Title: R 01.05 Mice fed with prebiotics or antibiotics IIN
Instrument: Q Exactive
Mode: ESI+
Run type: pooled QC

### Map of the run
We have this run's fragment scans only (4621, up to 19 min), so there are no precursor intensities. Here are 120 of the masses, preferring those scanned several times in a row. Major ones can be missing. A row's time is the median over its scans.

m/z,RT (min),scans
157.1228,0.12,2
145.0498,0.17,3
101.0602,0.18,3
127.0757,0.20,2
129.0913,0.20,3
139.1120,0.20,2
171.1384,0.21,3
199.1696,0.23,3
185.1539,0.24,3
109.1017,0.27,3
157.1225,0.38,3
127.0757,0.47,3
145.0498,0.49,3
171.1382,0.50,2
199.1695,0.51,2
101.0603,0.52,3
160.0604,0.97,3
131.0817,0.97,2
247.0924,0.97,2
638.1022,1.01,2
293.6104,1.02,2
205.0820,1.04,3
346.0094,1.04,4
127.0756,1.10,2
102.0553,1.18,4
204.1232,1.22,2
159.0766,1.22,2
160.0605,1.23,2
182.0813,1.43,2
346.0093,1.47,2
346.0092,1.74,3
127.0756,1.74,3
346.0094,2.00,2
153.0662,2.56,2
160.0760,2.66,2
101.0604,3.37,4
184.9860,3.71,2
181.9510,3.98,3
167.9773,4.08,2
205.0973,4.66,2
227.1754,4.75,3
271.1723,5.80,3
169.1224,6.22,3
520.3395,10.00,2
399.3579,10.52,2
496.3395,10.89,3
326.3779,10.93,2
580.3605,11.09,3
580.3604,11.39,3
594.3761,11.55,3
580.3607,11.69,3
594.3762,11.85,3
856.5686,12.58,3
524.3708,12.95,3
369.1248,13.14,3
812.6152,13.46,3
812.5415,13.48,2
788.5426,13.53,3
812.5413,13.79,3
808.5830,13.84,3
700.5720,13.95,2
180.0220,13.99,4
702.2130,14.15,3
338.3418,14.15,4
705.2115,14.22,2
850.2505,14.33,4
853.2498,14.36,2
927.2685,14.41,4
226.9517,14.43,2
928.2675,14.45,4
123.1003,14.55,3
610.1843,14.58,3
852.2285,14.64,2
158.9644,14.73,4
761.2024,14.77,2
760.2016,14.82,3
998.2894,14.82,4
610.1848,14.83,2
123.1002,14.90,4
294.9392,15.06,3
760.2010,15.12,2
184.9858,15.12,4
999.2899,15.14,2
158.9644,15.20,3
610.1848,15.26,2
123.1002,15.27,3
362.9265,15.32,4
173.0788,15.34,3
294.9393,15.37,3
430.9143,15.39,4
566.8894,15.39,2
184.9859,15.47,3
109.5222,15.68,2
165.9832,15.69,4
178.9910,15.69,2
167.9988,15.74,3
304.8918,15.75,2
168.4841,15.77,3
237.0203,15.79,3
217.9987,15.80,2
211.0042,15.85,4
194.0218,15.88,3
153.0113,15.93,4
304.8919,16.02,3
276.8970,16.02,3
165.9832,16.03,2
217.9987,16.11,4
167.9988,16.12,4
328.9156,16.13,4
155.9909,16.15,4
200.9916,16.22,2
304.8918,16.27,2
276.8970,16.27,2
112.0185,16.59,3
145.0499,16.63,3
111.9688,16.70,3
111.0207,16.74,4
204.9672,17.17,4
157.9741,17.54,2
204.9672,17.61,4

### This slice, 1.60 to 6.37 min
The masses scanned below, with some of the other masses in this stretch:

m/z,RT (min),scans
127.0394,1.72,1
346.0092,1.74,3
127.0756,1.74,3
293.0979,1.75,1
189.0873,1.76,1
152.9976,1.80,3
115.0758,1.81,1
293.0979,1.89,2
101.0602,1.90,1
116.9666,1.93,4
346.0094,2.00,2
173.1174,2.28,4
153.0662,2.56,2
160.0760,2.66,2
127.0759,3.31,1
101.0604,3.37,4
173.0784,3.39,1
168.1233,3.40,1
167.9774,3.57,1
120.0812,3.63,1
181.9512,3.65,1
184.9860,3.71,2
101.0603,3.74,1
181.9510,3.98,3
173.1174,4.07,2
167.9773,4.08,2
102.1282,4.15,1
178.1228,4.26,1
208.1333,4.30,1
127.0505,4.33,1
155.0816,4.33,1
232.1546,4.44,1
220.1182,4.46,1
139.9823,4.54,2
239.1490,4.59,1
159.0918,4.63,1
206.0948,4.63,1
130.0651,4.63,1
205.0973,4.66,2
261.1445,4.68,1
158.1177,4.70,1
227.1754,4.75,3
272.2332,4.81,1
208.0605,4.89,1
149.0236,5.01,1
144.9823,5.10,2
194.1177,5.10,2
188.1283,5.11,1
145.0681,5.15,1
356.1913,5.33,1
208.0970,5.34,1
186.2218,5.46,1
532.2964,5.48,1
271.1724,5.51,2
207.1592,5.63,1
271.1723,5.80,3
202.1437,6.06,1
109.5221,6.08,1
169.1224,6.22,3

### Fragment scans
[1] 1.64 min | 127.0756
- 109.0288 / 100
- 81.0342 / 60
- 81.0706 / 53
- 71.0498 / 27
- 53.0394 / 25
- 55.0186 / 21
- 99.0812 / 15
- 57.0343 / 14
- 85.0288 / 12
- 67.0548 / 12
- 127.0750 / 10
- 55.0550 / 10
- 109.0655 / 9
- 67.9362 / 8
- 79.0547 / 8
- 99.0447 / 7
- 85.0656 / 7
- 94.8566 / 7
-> Ion formula C7H11O2+; adduct and structure open.
Annotated peaks: m/z 53.0394 C4H5+ (loss of C3H6O2) | m/z 55.0186 C3H3O+ (loss of C4H8O) | m/z 55.0550 C4H7+ (loss of C3H4O2) | m/z 57.0343 C3H5O+ (loss of C4H6O) | m/z 67.0548 C5H7+ (loss of C2H4O2) | m/z 71.0498 C4H7O+ (loss of C3H4O) | m/z 79.0547 C6H7+ (loss of CH4O2) | m/z 81.0342 C5H5O+ (loss of C2H6O) | m/z 81.0706 C6H9+ (loss of CH2O2) | m/z 85.0288 C4H5O2+ (loss of C3H6) | m/z 85.0656 C5H9O+ (loss of C2H2O) | m/z 99.0447 C5H7O2+ (loss of C2H4) | m/z 99.0812 C6H11O+ (loss of CO) | m/z 109.0655 C7H9O+ (loss of H2O) | m/z 127.0750 precursor

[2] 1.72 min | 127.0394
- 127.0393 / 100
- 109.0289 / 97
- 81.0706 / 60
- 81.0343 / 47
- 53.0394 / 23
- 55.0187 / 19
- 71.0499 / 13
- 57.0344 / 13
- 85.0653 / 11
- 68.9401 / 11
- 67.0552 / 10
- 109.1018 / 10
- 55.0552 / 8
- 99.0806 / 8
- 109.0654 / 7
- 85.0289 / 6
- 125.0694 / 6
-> Ion formula C6H7O3+; adduct and structure open.
Annotated peaks: m/z 53.0394 C4H5+ (loss of C2H2O3) | m/z 55.0187 C3H3O+ (loss of C3H4O2) | m/z 55.0552 C4H7+ (loss of C2O3) | m/z 57.0344 C3H5O+ (loss of C3H2O2) | m/z 71.0499 C4H7O+ (loss of C2O2) | m/z 81.0343 C5H5O+ (loss of CH2O2) | m/z 85.0289 C4H5O2+ (loss of C2H2O) | m/z 109.0289 C6H5O2+ (loss of H2O) | m/z 127.0393 precursor

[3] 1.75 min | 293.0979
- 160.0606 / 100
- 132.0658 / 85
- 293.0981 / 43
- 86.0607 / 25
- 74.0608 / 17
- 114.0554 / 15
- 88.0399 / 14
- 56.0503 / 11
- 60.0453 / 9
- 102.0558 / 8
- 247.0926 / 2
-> [M+H]+, C10H16N2O8, O=C(O)CN(CCN(CC(=O)O)CC(=O)O)CC(=O)O, EDTA [level 2].
Annotated peaks: m/z 56.0503 C3H6N+ | m/z 60.0453 C2H6NO+ | m/z 74.0608 C3H8NO+ | m/z 86.0607 C4H8NO+ | m/z 88.0399 C3H6NO2+ | m/z 102.0558 C4H8NO2+ | m/z 114.0554 C5H8NO2+ | m/z 132.0658 C5H10NO3+ | m/z 160.0606 C6H10NO4+ from *CCN(CC(=O)O)CC(=O)O | m/z 247.0926 C9H15N2O6+ (loss of CH2O2) | m/z 293.0981 precursor

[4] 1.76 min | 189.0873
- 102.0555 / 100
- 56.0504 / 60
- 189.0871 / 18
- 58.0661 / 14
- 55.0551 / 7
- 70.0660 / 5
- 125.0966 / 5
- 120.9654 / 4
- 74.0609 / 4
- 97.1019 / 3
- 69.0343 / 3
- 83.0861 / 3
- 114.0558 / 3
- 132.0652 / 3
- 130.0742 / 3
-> Ion formula C7H13N2O4+; adduct and structure open. May be an in-source fragment.
Annotated peaks: m/z 55.0551 C4H7+ | m/z 56.0504 C3H6N+ | m/z 58.0661 C3H8N+ | m/z 70.0660 C4H8N+ | m/z 102.0555 C4H8NO2+ (loss of C3H5NO2) | m/z 189.0871 precursor

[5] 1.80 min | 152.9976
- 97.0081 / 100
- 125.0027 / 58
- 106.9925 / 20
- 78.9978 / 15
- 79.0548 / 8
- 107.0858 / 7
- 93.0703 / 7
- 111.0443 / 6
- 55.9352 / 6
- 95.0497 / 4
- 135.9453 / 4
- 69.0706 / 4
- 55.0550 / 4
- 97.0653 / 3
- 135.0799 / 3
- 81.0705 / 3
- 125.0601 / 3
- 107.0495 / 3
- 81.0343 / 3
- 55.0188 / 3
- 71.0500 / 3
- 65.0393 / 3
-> Likely metal adduct ion.

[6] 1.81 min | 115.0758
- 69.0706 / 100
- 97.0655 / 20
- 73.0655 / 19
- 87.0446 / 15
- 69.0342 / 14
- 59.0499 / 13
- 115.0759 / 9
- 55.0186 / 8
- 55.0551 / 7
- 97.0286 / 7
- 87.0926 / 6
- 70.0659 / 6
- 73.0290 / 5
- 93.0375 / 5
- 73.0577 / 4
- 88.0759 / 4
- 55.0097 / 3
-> C6H11O2+; most likely C6H10O2 as [M+H]+. No structure assigned.
Annotated peaks: m/z 55.0186 C3H3O+ (loss of C3H8O) | m/z 55.0551 C4H7+ (loss of C2H4O2) | m/z 59.0499 C3H7O+ (loss of C3H4O) | m/z 69.0342 C4H5O+ (loss of C2H6O) | m/z 69.0706 C5H9+ (loss of CH2O2) | m/z 73.0290 C3H5O2+ (loss of C3H6) | m/z 73.0655 C4H9O+ (loss of C2H2O) | m/z 87.0446 C4H7O2+ (loss of C2H4) | m/z 97.0655 C6H9O+ (loss of H2O) | m/z 115.0759 precursor
Ranked candidates for C6H10O2 [M+H]+: 5-Hexanolide, CC1CCCC(=O)O1 (0.26) | 3-hexenoic acid, CCC=CCC(=O)O (0.09) | 2,2-dimethyl-3-butenoic acid, C=CC(C)(C)C(=O)O (0.05) | 4-Methyl-3-pentenoic acid, CC(C)=CCC(=O)O (0.04) | other (0.56)

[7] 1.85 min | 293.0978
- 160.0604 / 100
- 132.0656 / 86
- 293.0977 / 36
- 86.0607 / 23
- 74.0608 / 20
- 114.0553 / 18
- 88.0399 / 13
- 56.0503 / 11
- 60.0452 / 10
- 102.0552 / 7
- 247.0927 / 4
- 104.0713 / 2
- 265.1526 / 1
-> [M+H]+, C10H16N2O8, O=C(O)CN(CCN(CC(=O)O)CC(=O)O)CC(=O)O, EDTA [level 2].
Annotated peaks: m/z 56.0503 C3H6N+ | m/z 60.0452 C2H6NO+ | m/z 74.0608 C3H8NO+ | m/z 86.0607 C4H8NO+ | m/z 88.0399 C3H6NO2+ | m/z 102.0552 C4H8NO2+ | m/z 104.0713 C4H10NO2+ | m/z 114.0553 C5H8NO2+ | m/z 132.0656 C5H10NO3+ | m/z 160.0604 C6H10NO4+ from *CCN(CC(=O)O)CC(=O)O | m/z 247.0927 C9H15N2O6+ (loss of CH2O2) | m/z 293.0977 precursor

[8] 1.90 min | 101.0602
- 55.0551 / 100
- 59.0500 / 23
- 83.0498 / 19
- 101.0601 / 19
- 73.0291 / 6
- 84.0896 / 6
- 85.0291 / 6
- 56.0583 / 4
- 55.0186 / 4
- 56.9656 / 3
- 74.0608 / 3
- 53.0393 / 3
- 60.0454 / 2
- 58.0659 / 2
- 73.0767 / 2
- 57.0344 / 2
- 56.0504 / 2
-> C5H9O2+; most likely C5H8O2 as [M+H]+. No structure assigned.
Annotated peaks: m/z 55.0551 C4H7+ (loss of CH2O2) | m/z 59.0500 C3H7O+ (loss of C2H2O) | m/z 73.0291 C3H5O2+ (loss of C2H4) | m/z 83.0498 C5H7O+ (loss of H2O) | m/z 85.0291 C4H5O2+ (loss of CH4) | m/z 101.0601 precursor
Ranked candidates for C5H8O2 [M+H]+: 5-valerolactone, O=C1CCCCO1 (0.23) | pent-2-enoic acid, CCC=CC(=O)O (0.09) | 4-ethyloxetan-2-one, CCC1CC(=O)O1 (0.05) | other (0.63)

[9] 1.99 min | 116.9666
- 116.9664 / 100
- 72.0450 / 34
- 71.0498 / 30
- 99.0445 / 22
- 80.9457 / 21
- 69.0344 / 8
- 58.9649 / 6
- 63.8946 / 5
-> Precursor loses 2 H2O to 80.9457.

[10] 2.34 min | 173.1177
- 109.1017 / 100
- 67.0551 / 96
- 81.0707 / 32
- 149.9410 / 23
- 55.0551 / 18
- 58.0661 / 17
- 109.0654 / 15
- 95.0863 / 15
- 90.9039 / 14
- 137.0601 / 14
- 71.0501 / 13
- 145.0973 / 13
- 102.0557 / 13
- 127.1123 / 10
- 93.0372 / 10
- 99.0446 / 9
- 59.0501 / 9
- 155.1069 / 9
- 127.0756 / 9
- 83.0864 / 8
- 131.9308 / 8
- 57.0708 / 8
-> Ion formula C9H17O3+; adduct and structure open.
Annotated peaks: m/z 55.0551 C4H7+ | m/z 57.0708 C4H9+ | m/z 59.0501 C3H7O+ | m/z 67.0551 C5H7+ | m/z 71.0501 C4H7O+ | m/z 81.0707 C6H9+ (loss of C3H8O3) | m/z 83.0864 C6H11+ (loss of C3H6O3) | m/z 95.0863 C7H11+ (loss of C2H6O3) | m/z 99.0446 C5H7O2+ (loss of C4H10O) | m/z 109.0654 C7H9O+ | m/z 109.1017 C8H13+ (loss of CH2O2 + H2O) | m/z 127.0756 C7H11O2+ (loss of C2H6O) | m/z 127.1123 C8H15O+ (loss of CH2O2) | m/z 155.1069 C9H15O2+ (loss of H2O)

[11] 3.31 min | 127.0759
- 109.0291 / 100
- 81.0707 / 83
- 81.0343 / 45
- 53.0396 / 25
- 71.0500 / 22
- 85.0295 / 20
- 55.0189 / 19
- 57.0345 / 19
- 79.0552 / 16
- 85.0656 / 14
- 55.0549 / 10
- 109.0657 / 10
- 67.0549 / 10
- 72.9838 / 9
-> Ion formula C7H11O2+; adduct and structure open.
Annotated peaks: m/z 53.0396 C4H5+ (loss of C3H6O2) | m/z 55.0189 C3H3O+ (loss of C4H8O) | m/z 55.0549 C4H7+ (loss of C3H4O2) | m/z 57.0345 C3H5O+ (loss of C4H6O) | m/z 67.0549 C5H7+ (loss of C2H4O2) | m/z 71.0500 C4H7O+ (loss of C3H4O) | m/z 79.0552 C6H7+ (loss of CH4O2) | m/z 81.0343 C5H5O+ (loss of C2H6O) | m/z 81.0707 C6H9+ (loss of CH2O2) | m/z 85.0295 C4H5O2+ (loss of C3H6) | m/z 85.0656 C5H9O+ (loss of C2H2O) | m/z 109.0657 C7H9O+ (loss of H2O)

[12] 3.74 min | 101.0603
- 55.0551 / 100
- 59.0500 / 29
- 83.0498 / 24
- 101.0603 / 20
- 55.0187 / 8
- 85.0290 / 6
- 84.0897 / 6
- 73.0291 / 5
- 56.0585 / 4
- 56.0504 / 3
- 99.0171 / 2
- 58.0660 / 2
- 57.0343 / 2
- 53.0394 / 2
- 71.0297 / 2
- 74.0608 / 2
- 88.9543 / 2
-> C5H9O2+; most likely C5H8O2 as [M+H]+. No structure assigned.
Annotated peaks: m/z 55.0187 C3H3O+ (loss of C2H6O) | m/z 55.0551 C4H7+ (loss of CH2O2) | m/z 59.0500 C3H7O+ (loss of C2H2O) | m/z 73.0291 C3H5O2+ (loss of C2H4) | m/z 83.0498 C5H7O+ (loss of H2O) | m/z 85.0290 C4H5O2+ (loss of CH4) | m/z 101.0603 precursor
Ranked candidates for C5H8O2 [M+H]+: 5-valerolactone, O=C1CCCCO1 (0.24) | pent-2-enoic acid, CCC=CC(=O)O (0.09) | 4-ethyloxetan-2-one, CCC1CC(=O)O1 (0.05) | other (0.62)

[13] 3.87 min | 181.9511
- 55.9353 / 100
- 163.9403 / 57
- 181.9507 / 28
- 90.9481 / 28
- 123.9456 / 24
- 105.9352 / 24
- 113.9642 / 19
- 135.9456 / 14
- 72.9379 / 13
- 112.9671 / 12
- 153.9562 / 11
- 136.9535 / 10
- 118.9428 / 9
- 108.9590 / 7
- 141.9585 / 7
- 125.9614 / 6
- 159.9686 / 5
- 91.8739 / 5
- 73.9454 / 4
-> Likely inorganic or metal-containing ion.

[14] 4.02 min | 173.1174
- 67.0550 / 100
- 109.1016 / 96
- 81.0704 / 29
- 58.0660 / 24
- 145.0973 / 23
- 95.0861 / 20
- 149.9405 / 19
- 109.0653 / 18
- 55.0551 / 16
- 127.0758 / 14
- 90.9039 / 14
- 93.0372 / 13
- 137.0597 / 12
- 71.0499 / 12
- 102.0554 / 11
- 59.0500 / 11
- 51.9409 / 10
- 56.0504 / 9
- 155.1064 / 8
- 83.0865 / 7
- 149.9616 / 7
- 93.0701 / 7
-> C9H17O3+; most likely C9H16O3 as [M+H]+. No structure assigned.
Annotated peaks: m/z 55.0551 C4H7+ | m/z 59.0500 C3H7O+ | m/z 67.0550 C5H7+ | m/z 71.0499 C4H7O+ | m/z 81.0704 C6H9+ (loss of C3H8O3) | m/z 83.0865 C6H11+ (loss of C3H6O3) | m/z 93.0701 C7H9+ | m/z 95.0861 C7H11+ (loss of C2H6O3) | m/z 109.0653 C7H9O+ | m/z 109.1016 C8H13+ (loss of CH2O2 + H2O) | m/z 127.0758 C7H11O2+ (loss of C2H6O) | m/z 155.1064 C9H15O2+ (loss of H2O)

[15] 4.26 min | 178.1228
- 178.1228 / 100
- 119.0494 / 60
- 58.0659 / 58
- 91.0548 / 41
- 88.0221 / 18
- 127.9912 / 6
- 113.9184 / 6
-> Ion formula C11H16NO+; adduct and structure open.
Annotated peaks: m/z 58.0659 C3H8N+ | m/z 91.0548 C7H7+ (loss of C4H9NO) | m/z 119.0494 C8H7O+ (loss of C3H9N) | m/z 178.1228 precursor
Ranked candidates for C11H16NO [M]+: (3-formylphenyl)methyl-trimethylazanium, C[N+](C)(C)Cc1cccc(C=O)c1 (0.34) | (2-formylphenyl)methyl-trimethylazanium, C[N+](C)(C)Cc1ccccc1C=O (0.27) | trimethyl(phenacyl)azanium, C[N+](C)(C)CC(=O)c1ccccc1 (0.16) | (4-formylphenyl)methyl-trimethylazanium, C[N+](C)(C)Cc1ccc(C=O)cc1 (0.04) | other (0.19)

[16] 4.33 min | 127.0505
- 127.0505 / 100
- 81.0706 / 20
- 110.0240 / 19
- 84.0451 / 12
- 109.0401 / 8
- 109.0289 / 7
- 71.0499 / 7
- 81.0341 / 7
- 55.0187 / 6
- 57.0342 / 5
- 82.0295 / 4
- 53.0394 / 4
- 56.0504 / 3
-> Likely Thymine, Cc1cnc(O)nc1O (C5H6N2O2, [M+H]+). Class: Diazines.
Annotated peaks: m/z 53.0394 C4H5+ (loss of CH2N2O2) | m/z 55.0187 C3H3O+ (loss of C2H4N2O) | m/z 56.0504 C3H6N+ (loss of C2HNO2) | m/z 57.0342 C3H5O+ (loss of C2H2N2O) | m/z 71.0499 C4H7O+ (loss of CN2O) | m/z 82.0295 C4H4NO+ (loss of CH3NO) | m/z 84.0451 C4H6NO+ (loss of HNCO) | m/z 109.0401 C5H5N2O+ (loss of H2O) | m/z 110.0240 C5H4NO2+ (loss of NH3) | m/z 127.0505 precursor
Ranked candidates for C5H6N2O2 [M+H]+: Thymine, Cc1cnc(O)nc1O (0.86) | other (0.14)

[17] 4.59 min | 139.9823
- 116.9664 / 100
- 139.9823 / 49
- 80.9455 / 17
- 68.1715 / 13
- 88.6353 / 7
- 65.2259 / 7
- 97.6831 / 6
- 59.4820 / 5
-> Likely inorganic or metal-containing ion. A better scan would help confirm this.

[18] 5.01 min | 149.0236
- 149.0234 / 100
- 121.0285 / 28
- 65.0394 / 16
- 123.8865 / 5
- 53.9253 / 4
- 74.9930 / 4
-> Ion formula C8H5O3+; adduct and structure open.
Annotated peaks: m/z 65.0394 C5H5+ (loss of C3O3) | m/z 121.0285 C7H5O2+ (loss of CO) | m/z 149.0234 precursor

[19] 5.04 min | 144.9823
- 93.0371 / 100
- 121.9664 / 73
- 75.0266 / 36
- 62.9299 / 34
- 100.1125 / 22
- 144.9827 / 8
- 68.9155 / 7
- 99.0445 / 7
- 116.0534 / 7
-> No confident match or formula.

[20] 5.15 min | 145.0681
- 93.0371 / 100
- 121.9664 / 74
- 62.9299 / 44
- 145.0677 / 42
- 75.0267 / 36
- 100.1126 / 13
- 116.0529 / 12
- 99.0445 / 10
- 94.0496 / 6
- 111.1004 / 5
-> No confident match or formula.

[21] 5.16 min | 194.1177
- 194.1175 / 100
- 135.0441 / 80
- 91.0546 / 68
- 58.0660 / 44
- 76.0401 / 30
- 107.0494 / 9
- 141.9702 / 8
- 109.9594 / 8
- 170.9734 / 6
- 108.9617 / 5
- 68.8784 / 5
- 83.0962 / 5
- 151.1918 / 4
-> Ion formula C11H16NO2+; adduct and structure open.
Annotated peaks: m/z 58.0660 C3H8N+ | m/z 76.0401 C2H6NO2+ | m/z 91.0546 C7H7+ | m/z 107.0494 C7H7O+ (loss of C4H9NO) | m/z 135.0441 C8H7O2+ (loss of C3H9N) | m/z 194.1175 precursor

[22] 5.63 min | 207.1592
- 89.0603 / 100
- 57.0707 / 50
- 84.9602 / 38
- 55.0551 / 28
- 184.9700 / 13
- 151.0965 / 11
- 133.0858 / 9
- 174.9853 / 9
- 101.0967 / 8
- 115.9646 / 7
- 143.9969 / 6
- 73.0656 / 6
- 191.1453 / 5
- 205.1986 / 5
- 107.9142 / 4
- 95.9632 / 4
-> Likely Triethylene glycol monobutyl ether, CCCCOCCOCCOCCO (C10H22O4, [M+H]+).
Annotated peaks: m/z 55.0551 C4H7+ | m/z 57.0707 C4H9+ from *CCCC | m/z 73.0656 C4H9O+ from *OCCCC | m/z 89.0603 C4H9O2+ from *CCOCCO | m/z 101.0967 C6H13O+ from *CCOCCCC | m/z 133.0858 C6H13O3+ from *CCOCCOCCO | m/z 151.0965 C6H15O4+ from *OCCOCCOCCO
Ranked candidates for C10H22O4 [M+H]+: Triethylene glycol monobutyl ether, CCCCOCCOCCOCCO (0.84) | other (0.16)

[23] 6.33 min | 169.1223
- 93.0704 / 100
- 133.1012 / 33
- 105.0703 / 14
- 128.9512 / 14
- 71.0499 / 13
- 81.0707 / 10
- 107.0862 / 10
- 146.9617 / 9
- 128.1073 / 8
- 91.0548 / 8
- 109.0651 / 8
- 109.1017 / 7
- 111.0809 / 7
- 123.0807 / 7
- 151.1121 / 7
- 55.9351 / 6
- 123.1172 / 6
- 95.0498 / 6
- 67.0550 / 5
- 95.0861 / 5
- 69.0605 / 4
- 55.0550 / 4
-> C10H17O2+; most likely C10H16O2 as [M+H]+. No structure assigned.
Annotated peaks: m/z 55.0550 C4H7+ | m/z 67.0550 C5H7+ | m/z 71.0499 C4H7O+ (loss of C6H10O) | m/z 81.0707 C6H9+ (loss of C4H8O2) | m/z 91.0548 C7H7+ | m/z 93.0704 C7H9+ (loss of C3H8O2) | m/z 95.0498 C6H7O+ (loss of C4H10O) | m/z 95.0861 C7H11+ (loss of C3H6O2) | m/z 105.0703 C8H9+ | m/z 107.0862 C8H11+ (loss of C2H6O2) | m/z 109.0651 C7H9O+ (loss of C3H8O) | m/z 109.1017 C8H13+ (loss of C2H4O2) | m/z 111.0809 C7H11O+ (loss of C3H6O) | m/z 123.0807 C8H11O+ (loss of C2H6O) | m/z 123.1172 C9H15+ (loss of CH2O2) | m/z 133.1012 C10H13+ (loss of 2 H2O) | m/z 151.1121 C10H15O+ (loss of H2O)

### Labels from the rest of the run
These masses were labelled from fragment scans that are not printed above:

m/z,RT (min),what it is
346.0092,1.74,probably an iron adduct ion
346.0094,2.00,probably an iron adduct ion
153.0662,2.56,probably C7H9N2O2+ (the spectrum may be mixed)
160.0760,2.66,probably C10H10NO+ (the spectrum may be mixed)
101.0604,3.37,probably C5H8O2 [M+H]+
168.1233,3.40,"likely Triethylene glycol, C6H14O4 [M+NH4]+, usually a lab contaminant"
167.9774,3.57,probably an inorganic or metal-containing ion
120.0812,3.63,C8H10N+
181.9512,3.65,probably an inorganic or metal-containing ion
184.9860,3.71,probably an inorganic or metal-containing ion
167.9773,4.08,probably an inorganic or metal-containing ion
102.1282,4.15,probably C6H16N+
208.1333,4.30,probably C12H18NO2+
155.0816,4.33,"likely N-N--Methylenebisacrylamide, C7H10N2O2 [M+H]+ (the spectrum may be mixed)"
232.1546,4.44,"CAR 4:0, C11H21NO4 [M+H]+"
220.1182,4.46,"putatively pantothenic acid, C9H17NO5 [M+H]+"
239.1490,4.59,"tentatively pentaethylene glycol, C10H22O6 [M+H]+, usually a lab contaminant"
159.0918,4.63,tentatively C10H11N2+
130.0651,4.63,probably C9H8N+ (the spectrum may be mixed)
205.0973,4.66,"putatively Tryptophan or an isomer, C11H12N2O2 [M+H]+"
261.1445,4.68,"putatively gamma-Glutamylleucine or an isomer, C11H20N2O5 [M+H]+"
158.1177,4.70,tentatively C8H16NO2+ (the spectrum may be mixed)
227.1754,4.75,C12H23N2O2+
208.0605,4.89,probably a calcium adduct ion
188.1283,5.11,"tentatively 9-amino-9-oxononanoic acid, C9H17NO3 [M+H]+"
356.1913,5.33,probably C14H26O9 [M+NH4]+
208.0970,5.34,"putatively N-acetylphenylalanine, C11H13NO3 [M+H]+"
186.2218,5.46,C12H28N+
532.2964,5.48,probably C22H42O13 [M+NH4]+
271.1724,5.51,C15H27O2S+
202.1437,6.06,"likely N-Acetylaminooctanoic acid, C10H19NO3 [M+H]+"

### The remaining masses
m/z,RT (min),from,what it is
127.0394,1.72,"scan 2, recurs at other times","C6H7O3+ (perhaps background, or a peak's tail)"
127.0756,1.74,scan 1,C7H11O2+
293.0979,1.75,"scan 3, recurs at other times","putatively EDTA, C10H16N2O8 [M+H]+, usually a lab contaminant (perhaps background, or a peak's tail)"
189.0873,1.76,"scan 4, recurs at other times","C7H13N2O4+ (perhaps background, or a peak's tail)"
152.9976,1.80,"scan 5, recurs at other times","probably a metal adduct ion (perhaps background, or a peak's tail)"
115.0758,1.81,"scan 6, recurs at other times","probably C6H10O2 [M+H]+ (perhaps background, or a peak's tail)"
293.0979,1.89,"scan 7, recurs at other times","putatively EDTA, C10H16N2O8 [M+H]+, usually a lab contaminant (perhaps background, or a peak's tail)"
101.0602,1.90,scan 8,probably C5H8O2 [M+H]+
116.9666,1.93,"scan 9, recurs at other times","not assigned (perhaps background, or a peak's tail)"
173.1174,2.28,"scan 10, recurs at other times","C9H17O3+ (perhaps background, or a peak's tail)"
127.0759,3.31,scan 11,C7H11O2+
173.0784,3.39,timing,"probably [M+Na]+ of the molecule that gives 168.1233 (likely Triethylene glycol), usually a lab contaminant"
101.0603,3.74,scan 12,probably C5H8O2 [M+H]+
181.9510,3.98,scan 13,probably an inorganic or metal-containing ion
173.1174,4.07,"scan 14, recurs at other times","probably C9H16O3 [M+H]+ (perhaps background, or a peak's tail)"
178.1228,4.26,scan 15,C11H16NO+
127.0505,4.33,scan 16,"likely Thymine, C5H6N2O2 [M+H]+"
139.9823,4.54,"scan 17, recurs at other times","probably an inorganic or metal-containing ion (perhaps background, or a peak's tail)"
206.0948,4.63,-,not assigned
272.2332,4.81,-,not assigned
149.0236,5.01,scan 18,C8H5O3+
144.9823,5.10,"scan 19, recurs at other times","not assigned (perhaps background, or a peak's tail)"
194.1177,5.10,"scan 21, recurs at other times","C11H16NO2+ (perhaps background, or a peak's tail)"
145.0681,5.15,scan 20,not assigned
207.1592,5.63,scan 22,"likely Triethylene glycol monobutyl ether, C10H22O4 [M+H]+, usually a lab contaminant"
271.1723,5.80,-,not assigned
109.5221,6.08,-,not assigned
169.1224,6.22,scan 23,probably C10H16O2 [M+H]+

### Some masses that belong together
- At 3.40 min, 2 masses probably come from one molecule, likely Triethylene glycol (C6H14O4), usually a lab contaminant: 168.1233 [M+NH4]+ and 173.0784 [M+Na]+.